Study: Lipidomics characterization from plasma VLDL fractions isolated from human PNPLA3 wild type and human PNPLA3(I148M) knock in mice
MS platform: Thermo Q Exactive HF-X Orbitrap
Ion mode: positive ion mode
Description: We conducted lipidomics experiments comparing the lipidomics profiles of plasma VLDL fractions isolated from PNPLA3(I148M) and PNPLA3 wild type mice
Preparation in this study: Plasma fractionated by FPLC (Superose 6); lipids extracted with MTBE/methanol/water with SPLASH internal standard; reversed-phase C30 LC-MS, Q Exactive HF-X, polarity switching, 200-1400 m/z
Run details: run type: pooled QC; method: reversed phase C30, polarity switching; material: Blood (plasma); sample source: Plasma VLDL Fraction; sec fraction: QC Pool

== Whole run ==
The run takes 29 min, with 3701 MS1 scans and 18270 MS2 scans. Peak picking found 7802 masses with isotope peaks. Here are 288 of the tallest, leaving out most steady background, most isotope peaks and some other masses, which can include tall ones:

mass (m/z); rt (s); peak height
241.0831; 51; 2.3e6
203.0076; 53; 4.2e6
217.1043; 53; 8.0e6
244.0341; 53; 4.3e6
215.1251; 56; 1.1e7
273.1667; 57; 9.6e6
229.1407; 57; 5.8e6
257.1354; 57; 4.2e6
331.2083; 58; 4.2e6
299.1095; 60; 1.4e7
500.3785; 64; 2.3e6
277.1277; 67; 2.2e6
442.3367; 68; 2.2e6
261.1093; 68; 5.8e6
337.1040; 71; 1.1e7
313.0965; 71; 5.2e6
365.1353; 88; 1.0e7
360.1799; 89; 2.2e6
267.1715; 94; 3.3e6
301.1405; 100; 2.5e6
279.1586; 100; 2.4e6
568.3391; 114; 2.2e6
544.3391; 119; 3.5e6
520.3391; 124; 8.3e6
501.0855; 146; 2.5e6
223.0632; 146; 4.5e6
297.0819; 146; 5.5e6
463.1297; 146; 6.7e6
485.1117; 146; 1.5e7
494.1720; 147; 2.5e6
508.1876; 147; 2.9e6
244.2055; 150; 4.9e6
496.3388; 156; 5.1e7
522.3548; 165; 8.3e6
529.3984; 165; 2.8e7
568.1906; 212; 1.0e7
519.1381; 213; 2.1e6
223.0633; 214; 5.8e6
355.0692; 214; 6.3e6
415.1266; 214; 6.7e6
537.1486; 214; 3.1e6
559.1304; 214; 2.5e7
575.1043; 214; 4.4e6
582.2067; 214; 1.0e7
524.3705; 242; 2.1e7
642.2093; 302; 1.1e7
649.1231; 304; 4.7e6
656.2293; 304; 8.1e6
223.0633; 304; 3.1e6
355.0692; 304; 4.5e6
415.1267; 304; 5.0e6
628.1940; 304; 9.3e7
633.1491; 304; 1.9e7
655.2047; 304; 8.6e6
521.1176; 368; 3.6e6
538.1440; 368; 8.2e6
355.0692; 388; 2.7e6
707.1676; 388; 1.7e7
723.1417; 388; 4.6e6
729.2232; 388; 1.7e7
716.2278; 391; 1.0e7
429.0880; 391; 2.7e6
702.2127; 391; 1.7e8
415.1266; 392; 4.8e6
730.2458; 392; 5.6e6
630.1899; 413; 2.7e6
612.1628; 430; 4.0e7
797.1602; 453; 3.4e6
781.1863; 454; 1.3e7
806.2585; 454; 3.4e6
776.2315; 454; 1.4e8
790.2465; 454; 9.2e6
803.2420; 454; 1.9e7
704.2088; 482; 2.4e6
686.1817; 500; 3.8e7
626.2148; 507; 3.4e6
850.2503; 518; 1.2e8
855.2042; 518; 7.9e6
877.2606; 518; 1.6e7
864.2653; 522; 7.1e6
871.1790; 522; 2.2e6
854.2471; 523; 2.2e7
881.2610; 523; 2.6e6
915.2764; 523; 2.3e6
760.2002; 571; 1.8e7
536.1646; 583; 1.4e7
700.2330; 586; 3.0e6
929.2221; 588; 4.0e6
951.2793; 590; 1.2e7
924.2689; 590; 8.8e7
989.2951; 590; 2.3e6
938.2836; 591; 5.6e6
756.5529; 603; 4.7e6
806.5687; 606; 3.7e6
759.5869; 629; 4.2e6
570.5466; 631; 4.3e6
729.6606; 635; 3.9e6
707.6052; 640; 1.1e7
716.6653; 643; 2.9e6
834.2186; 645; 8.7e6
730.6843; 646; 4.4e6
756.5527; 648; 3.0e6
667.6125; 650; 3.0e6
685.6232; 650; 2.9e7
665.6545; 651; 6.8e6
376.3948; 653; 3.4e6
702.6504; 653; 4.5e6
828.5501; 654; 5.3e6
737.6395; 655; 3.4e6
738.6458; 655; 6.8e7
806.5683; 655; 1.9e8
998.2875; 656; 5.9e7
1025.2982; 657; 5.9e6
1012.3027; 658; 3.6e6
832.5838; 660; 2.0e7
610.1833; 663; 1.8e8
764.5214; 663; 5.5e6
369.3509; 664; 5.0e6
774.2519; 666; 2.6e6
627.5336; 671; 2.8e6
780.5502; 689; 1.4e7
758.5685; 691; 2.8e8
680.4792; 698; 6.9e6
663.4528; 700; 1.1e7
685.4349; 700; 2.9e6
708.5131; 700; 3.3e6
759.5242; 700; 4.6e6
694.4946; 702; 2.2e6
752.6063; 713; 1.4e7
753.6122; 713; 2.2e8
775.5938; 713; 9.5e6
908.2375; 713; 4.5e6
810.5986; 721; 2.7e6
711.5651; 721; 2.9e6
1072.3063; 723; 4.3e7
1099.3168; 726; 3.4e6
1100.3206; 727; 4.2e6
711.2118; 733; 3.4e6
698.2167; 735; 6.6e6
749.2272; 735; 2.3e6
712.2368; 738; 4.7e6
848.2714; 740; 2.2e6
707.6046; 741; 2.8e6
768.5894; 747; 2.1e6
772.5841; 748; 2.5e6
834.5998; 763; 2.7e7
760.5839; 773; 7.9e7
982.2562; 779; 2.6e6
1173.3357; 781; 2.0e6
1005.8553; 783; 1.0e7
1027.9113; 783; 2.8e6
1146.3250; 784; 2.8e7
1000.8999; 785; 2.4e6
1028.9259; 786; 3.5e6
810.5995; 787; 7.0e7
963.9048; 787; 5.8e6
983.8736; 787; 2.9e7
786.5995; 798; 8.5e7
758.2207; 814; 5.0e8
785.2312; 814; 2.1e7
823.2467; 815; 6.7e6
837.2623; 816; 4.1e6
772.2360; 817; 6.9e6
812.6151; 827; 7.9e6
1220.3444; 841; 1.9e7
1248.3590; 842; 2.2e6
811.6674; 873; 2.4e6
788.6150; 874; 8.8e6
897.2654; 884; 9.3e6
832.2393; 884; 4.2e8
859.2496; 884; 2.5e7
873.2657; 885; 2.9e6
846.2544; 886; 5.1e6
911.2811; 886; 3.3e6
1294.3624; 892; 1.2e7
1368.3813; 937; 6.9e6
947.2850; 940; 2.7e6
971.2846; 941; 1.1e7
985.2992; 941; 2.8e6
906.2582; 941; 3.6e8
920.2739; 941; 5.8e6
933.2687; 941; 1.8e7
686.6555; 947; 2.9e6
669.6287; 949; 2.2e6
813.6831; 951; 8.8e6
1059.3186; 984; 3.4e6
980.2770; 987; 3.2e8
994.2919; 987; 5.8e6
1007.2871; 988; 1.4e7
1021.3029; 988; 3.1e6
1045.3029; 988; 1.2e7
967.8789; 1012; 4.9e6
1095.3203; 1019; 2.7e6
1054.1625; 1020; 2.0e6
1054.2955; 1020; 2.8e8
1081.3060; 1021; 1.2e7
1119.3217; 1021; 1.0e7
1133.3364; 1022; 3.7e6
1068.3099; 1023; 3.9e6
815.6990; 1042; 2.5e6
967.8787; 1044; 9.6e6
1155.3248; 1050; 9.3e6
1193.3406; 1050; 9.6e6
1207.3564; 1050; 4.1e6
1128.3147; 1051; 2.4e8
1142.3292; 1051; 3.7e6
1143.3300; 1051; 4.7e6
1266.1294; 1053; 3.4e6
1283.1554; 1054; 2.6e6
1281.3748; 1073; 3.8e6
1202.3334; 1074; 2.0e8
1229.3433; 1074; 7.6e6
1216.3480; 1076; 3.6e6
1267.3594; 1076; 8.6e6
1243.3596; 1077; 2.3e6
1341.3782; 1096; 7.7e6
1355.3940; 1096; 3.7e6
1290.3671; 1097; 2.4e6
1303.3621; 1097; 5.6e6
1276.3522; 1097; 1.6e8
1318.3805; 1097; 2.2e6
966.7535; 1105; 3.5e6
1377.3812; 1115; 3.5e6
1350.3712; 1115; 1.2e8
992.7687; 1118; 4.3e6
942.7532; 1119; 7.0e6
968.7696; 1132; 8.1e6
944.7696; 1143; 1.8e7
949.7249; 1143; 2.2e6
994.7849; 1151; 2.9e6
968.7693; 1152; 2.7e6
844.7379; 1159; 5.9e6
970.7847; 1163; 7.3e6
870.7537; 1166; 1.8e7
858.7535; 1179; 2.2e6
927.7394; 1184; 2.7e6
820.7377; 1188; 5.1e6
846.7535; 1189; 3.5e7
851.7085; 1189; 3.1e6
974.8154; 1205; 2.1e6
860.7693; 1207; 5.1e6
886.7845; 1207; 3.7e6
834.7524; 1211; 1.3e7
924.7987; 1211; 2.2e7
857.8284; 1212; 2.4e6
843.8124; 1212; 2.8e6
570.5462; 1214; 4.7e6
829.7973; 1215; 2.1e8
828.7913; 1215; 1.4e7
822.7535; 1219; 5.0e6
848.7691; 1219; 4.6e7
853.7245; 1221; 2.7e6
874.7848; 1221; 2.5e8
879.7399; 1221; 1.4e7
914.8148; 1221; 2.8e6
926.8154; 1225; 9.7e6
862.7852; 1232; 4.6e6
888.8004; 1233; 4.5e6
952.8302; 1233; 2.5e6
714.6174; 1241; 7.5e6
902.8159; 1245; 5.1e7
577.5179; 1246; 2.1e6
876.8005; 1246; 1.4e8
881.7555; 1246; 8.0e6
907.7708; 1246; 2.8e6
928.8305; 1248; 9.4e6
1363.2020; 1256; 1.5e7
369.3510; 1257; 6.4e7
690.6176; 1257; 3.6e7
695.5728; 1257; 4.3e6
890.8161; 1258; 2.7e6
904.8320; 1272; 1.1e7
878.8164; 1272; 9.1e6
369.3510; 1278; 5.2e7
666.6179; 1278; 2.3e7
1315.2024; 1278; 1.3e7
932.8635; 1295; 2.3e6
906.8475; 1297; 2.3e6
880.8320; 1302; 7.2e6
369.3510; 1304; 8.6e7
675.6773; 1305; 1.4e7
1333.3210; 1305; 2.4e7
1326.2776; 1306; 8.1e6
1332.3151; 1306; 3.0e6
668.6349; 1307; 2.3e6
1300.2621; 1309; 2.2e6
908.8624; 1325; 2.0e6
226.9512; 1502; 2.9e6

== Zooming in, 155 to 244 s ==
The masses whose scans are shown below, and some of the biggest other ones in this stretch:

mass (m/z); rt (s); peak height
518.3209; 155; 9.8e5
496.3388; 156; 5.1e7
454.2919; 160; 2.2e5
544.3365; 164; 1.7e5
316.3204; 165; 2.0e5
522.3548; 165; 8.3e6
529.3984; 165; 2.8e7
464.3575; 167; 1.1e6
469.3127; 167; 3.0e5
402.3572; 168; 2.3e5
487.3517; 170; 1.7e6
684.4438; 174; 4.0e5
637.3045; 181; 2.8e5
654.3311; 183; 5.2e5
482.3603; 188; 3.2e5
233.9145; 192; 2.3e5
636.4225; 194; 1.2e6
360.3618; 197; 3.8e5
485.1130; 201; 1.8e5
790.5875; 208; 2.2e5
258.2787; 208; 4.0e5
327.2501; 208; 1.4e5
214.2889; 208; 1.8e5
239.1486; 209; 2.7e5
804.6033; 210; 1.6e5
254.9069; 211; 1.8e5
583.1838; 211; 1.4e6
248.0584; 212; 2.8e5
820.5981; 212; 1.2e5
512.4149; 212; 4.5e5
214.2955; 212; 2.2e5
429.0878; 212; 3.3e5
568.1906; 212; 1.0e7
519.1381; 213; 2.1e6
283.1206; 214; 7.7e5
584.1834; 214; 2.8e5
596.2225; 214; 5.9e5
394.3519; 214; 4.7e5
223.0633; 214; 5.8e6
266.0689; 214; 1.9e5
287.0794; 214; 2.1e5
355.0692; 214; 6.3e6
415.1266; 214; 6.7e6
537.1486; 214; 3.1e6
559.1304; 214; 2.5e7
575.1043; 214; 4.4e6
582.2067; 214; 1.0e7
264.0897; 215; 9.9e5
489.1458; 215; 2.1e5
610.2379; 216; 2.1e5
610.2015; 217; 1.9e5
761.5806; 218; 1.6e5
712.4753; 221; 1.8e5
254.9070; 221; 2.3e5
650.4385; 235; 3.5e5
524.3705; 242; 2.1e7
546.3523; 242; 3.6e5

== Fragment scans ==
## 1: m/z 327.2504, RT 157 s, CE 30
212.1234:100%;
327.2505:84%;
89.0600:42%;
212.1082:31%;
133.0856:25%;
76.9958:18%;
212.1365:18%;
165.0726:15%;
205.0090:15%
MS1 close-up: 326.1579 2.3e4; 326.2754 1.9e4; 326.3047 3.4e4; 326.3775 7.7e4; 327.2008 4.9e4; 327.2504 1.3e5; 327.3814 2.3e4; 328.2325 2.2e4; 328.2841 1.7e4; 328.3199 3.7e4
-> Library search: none. Formula: undetermined. Fragments with one fitting formula: 133.0856 C6H13O3+, 89.0600 C4H9O2+. Commonly read as 133.0856 (polyethylene glycol unit), 89.0600 (polyethylene glycol unit), though other structures fit.

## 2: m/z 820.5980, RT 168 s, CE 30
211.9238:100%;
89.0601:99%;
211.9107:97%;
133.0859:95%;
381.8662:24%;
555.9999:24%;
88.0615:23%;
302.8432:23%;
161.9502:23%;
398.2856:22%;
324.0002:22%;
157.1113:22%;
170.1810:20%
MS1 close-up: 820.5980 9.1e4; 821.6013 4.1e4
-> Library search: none. Formula: undetermined. Fragments with one fitting formula: 133.0859 C6H13O3+, 89.0601 C4H9O2+. Commonly read as 133.0859 (polyethylene glycol unit), 89.0601 (polyethylene glycol unit), though other structures fit.

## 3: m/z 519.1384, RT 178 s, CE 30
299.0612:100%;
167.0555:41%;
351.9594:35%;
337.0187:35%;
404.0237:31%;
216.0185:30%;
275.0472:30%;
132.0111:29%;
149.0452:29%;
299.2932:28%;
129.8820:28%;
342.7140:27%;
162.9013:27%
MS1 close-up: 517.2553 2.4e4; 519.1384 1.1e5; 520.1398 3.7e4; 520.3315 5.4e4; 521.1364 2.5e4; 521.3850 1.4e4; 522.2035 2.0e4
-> Likely siloxane background ion. This scan alone may not settle the call. Estimated probability 0.93.

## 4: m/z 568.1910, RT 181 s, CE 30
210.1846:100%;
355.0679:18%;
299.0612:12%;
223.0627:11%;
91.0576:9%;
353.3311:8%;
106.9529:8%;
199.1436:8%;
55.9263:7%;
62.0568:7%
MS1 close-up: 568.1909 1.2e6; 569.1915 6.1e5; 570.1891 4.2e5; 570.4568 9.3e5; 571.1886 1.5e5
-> Likely siloxane background ion. Estimated probability 0.95.

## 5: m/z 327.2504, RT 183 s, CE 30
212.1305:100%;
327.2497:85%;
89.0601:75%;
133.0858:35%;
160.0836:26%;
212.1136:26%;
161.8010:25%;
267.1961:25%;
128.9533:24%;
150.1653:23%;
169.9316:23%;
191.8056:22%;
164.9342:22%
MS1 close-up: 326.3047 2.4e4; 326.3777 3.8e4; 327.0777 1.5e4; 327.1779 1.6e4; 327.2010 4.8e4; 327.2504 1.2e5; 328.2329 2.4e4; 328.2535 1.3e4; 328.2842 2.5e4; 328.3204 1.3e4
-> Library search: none. Formula: undetermined. Fragments with one fitting formula: 133.0858 C6H13O3+, 89.0601 C4H9O2+. Commonly read as 133.0858 (polyethylene glycol unit), 89.0601 (polyethylene glycol unit), though other structures fit.

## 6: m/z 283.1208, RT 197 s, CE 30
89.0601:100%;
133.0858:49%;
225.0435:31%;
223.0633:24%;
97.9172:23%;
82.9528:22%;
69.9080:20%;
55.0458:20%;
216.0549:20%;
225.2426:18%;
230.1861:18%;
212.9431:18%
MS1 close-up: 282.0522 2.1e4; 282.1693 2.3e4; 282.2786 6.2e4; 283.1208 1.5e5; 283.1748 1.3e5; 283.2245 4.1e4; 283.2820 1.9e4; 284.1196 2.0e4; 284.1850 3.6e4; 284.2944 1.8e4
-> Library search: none. Formula: undetermined. Fragments with one fitting formula: 133.0858 C6H13O3+, 89.0601 C4H9O2+. Commonly read as 133.0858 (polyethylene glycol unit), 89.0601 (polyethylene glycol unit), though other structures fit. The spectrum may be mixed.

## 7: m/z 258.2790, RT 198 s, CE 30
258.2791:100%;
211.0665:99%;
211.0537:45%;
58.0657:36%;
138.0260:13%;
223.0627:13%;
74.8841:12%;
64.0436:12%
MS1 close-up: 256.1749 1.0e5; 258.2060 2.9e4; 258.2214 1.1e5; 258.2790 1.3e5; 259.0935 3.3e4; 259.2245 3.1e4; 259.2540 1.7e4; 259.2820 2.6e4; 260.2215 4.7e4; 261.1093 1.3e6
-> The ion is C16H36NO+. This scan alone may not settle the call. The spectrum may be mixed.

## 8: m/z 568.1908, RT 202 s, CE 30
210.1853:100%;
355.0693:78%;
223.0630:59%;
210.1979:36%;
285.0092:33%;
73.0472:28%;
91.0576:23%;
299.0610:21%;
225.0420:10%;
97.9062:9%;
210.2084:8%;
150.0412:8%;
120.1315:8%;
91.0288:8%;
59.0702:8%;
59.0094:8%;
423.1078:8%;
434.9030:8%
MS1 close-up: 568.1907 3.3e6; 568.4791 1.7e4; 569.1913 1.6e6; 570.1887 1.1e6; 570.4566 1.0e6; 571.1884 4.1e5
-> Likely siloxane background ion. Estimated probability 0.95.

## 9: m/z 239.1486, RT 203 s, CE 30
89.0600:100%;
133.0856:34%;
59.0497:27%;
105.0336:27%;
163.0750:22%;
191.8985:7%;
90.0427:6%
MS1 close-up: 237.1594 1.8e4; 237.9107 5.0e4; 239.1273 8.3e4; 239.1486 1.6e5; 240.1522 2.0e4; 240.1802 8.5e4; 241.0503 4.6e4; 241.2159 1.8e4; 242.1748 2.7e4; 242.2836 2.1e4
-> The ion is C10H23O6+. Estimated probability 1.00. Class: Organooxygen compounds.
Annotated peaks: 59.0497: C3H7O+; 89.0600: C4H9O2+; 105.0336: C7H5O+; 133.0856: C6H13O3+

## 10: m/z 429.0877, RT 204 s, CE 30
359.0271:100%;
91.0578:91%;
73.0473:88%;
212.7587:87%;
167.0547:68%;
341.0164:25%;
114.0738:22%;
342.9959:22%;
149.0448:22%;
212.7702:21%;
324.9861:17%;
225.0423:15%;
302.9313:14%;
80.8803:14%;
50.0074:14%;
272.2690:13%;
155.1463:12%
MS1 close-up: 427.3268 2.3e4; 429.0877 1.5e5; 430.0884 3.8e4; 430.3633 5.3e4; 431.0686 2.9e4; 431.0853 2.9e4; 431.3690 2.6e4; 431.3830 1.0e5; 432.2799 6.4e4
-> Likely siloxane background ion. Estimated probability 0.95.

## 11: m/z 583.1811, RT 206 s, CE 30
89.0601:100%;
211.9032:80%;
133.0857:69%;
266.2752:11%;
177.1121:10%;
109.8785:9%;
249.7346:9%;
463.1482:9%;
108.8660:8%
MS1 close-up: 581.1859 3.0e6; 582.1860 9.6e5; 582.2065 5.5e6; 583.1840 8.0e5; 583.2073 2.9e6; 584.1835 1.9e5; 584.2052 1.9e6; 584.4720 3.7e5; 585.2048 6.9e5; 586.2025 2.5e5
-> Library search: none. Formula: undetermined. Fragments with one fitting formula: 133.0857 C6H13O3+, 89.0601 C4H9O2+. Commonly read as 133.0857 (polyethylene glycol unit), 89.0601 (polyethylene glycol unit), though other structures fit. The spectrum may be mixed.

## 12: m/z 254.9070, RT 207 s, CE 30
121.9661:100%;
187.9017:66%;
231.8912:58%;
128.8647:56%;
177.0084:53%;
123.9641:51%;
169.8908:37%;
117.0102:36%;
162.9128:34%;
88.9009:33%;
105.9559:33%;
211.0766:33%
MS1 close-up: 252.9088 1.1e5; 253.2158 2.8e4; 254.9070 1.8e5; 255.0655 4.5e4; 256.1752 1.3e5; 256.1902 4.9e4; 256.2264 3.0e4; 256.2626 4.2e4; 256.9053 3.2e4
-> Likely inorganic or metal-containing ion. Estimated probability 0.80.

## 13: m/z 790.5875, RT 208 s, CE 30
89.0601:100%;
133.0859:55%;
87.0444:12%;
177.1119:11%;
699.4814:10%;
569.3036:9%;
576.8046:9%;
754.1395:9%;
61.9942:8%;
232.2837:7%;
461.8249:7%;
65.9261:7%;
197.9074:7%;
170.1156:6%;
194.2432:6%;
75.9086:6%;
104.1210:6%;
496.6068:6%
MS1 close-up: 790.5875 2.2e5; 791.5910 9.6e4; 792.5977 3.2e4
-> Ion formula probably C39H84NO14+. This spectrum alone may not be enough to confirm it. Estimated probability 0.75.
Annotated peaks: 87.0444: C4H7O2+; 89.0601: C4H9O2+; 133.0859: C6H13O3+; 177.1119: C8H17O4+
Possible structures for C39H80O14 [M+NH4]+ (probability): CCCCCCCCCCCCCOCCOCCOCCOCCOCCOCCOCCOCCOCCOCCOCCOCCOCCO: 0.17; CC(C)CCCCCCCCCCOCCOCCOCCOCCOCCOCCOCCOCCOCCOCCOCCOCCOCCO: 0.03; none of these: 0.80

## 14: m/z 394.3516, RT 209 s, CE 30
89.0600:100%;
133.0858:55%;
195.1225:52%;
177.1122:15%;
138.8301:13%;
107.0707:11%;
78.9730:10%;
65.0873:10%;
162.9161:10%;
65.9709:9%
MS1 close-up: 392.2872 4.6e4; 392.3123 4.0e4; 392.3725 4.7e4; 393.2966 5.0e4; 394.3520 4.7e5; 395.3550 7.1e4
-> Likely formula C21H44O5 ([M+NH4]+, ion C21H48NO5+). Estimated probability 0.95. Class: Organooxygen compounds.
Annotated peaks: 107.0707: C4H11O3+; 195.1225: C8H19O5+
Possible structures for C21H44O5 [M+NH4]+ (probability): 2-[2-[2-(2-tridecoxyethoxy)ethoxy]ethoxy]ethanol, CCCCCCCCCCCCCOCCOCCOCCOCCO: 0.09; 2-[2-[2-(2-tridecan-7-yloxyethoxy)ethoxy]ethoxy]ethanol, CCCCCCC(CCCCCC)OCCOCCOCCOCCO: 0.06; CCCCCCCCCCCC(C)OCCOCCOCCOCCO (in silico): 0.04; none of these: 0.81

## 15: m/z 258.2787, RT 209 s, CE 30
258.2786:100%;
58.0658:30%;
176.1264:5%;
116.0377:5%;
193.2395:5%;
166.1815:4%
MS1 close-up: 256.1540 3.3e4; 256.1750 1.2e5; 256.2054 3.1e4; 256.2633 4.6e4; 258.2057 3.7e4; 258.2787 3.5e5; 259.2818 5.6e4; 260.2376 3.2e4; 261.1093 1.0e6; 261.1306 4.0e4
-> The ion is C16H36NO+. Estimated probability 0.97.
Annotated peaks: 58.0658: C3H8N+; 258.2786: C16H36NO+ (precursor)

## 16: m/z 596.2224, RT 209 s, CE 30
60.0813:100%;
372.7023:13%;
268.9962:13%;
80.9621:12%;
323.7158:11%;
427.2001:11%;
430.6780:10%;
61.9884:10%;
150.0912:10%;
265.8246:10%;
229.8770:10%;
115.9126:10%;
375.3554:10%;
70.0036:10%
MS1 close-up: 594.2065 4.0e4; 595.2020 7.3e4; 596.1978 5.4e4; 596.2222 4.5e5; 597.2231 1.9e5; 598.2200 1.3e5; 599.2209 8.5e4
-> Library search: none. Formula: undetermined. Fragments with one fitting formula: 150.0912 C9H12NO+, 60.0813 C3H10N+.

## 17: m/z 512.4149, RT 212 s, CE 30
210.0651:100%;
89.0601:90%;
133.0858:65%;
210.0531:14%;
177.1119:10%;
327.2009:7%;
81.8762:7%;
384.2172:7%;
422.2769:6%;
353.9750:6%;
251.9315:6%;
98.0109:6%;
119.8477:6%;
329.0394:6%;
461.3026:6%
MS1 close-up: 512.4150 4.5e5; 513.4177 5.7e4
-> Ion formula probably C26H58NO8+. Estimated probability 0.53.
Annotated peaks: 89.0601: C4H9O2+; 133.0858: C6H13O3+; 177.1119: C8H17O4+; 327.2009: C14H31O8+
Possible structures for C26H54O8 [M+NH4]+ (probability): Dodecylheptaglycol, CCCCCCCCCCCCOCCOCCOCCOCCOCCOCCOCCO: 0.30; none of these: 0.70

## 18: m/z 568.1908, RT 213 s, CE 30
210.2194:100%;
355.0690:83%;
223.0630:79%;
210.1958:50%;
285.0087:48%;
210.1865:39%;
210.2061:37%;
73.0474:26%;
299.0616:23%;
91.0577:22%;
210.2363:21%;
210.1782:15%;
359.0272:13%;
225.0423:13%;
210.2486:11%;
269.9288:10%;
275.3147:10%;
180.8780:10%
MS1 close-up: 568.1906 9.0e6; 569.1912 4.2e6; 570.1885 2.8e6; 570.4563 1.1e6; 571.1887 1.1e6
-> Likely siloxane background ion. This scan alone may not settle the call. Estimated probability 0.93.

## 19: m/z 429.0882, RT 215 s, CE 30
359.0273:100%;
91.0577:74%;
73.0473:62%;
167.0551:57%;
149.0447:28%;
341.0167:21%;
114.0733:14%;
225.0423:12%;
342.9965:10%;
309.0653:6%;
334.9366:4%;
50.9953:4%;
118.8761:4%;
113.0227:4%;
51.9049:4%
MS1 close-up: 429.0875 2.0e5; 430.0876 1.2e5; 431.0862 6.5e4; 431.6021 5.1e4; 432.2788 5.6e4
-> Likely siloxane background ion. Estimated probability 0.95.

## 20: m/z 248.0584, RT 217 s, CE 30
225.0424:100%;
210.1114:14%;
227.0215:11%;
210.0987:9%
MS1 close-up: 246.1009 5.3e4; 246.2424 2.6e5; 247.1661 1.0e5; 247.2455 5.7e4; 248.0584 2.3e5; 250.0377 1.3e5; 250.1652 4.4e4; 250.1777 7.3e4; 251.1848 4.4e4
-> Likely siloxane background ion. Estimated probability 0.95.

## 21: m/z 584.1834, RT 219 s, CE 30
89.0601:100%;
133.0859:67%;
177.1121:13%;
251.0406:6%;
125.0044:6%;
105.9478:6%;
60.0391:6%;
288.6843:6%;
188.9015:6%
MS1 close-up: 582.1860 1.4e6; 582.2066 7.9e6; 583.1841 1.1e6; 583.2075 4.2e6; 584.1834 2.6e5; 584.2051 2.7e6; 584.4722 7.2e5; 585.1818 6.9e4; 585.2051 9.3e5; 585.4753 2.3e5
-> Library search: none. Formula: undetermined. Fragments with one fitting formula: 133.0859 C6H13O3+, 89.0601 C4H9O2+. Commonly read as 133.0859 (polyethylene glycol unit), 89.0601 (polyethylene glycol unit), though other structures fit. The spectrum may be mixed.

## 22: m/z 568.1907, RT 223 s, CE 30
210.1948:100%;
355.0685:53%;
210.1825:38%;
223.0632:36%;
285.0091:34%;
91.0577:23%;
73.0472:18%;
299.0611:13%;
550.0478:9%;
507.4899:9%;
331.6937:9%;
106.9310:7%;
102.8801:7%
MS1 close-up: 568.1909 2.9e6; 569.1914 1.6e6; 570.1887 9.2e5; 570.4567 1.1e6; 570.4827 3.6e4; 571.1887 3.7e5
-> Likely siloxane background ion. Estimated probability 0.95.

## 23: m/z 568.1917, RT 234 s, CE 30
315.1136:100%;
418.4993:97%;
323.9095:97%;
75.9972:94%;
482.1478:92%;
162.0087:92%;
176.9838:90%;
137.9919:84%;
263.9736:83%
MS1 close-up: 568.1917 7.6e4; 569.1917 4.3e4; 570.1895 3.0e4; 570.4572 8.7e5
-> Likely siloxane background ion. This scan alone may not settle the call. Estimated probability 0.93.

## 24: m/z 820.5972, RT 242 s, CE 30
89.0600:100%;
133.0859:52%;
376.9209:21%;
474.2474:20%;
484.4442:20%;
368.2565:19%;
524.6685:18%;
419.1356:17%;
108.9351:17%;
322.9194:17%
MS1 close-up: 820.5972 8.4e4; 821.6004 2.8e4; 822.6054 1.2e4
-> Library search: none. Formula: undetermined. Fragments with one fitting formula: 133.0859 C6H13O3+, 89.0600 C4H9O2+. Commonly read as 133.0859 (polyethylene glycol unit), 89.0600 (polyethylene glycol unit), though other structures fit.

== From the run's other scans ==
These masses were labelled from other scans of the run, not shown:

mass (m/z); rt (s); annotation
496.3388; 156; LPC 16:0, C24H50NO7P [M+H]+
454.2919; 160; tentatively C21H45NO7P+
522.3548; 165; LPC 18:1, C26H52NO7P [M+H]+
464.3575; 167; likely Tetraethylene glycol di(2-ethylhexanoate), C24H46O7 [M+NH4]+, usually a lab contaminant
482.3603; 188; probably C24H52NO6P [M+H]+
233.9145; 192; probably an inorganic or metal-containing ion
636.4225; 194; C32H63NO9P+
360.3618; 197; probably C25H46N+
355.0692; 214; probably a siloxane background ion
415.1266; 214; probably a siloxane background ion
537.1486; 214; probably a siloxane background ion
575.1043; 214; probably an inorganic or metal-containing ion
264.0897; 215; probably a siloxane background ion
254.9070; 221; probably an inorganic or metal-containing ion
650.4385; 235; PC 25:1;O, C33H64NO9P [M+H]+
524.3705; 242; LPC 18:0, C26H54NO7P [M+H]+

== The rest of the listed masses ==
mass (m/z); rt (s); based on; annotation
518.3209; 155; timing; probably [M+Na]+ of the molecule that gives 496.3388 (LPC 16:0)
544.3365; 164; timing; probably [M+Na]+ of the molecule that gives 522.3548 (LPC 18:1)
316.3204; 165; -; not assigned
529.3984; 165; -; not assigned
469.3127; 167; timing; probably [M+Na]+ of the molecule that gives 464.3575 (likely Tetraethylene glycol di(2-ethylhexanoate)), usually a lab contaminant
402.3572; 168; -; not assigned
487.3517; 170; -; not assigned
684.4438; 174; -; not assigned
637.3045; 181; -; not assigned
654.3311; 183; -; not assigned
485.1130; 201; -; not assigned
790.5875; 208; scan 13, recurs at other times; tentatively C39H84NO14+ (perhaps background, or a peak's tail)
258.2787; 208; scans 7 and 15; probably C16H36NO+ (the spectrum may be mixed)
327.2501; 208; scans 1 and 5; not assigned
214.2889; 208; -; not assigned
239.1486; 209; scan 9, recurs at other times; C10H23O6+ (perhaps background, or a peak's tail)
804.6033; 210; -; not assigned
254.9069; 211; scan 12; probably an inorganic or metal-containing ion
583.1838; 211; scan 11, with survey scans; probably an isotope peak of 581.1859
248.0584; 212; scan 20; probably a siloxane background ion
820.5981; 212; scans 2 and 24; not assigned
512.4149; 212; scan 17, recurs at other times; tentatively C26H58NO8+ (perhaps background, or a peak's tail)
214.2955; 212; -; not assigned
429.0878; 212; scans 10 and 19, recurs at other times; probably a siloxane background ion (perhaps background, or a peak's tail)
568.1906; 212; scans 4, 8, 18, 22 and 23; probably a siloxane background ion
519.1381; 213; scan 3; probably a siloxane background ion
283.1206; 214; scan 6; not assigned
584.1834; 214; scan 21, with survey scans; probably an isotope peak of 581.1859
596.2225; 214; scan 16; not assigned
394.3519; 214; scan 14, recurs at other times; probably C21H44O5 [M+NH4]+ (perhaps background, or a peak's tail)
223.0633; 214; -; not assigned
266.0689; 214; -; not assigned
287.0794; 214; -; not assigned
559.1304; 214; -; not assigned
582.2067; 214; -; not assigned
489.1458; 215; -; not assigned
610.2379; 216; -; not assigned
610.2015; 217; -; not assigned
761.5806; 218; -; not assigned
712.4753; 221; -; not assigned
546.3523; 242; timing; probably [M+Na]+ of the molecule that gives 524.3705 (LPC 18:0)

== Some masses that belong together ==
- At 156 s, 2 masses probably come from one molecule, LPC 16:0 (C24H50NO7P): 496.3388 [M+H]+ and 518.3209 [M+Na]+.
- At 165 s, 2 masses probably come from one molecule, LPC 18:1 (C26H52NO7P): 522.3548 [M+H]+ and 544.3365 [M+Na]+.
- At 167 s, 2 masses probably come from one molecule, likely Tetraethylene glycol di(2-ethylhexanoate) (C24H46O7), usually a lab contaminant: 464.3575 [M+NH4]+ and 469.3127 [M+Na]+.
- At 242 s, 2 masses probably come from one molecule, LPC 18:0 (C26H54NO7P): 524.3705 [M+H]+ and 546.3523 [M+Na]+.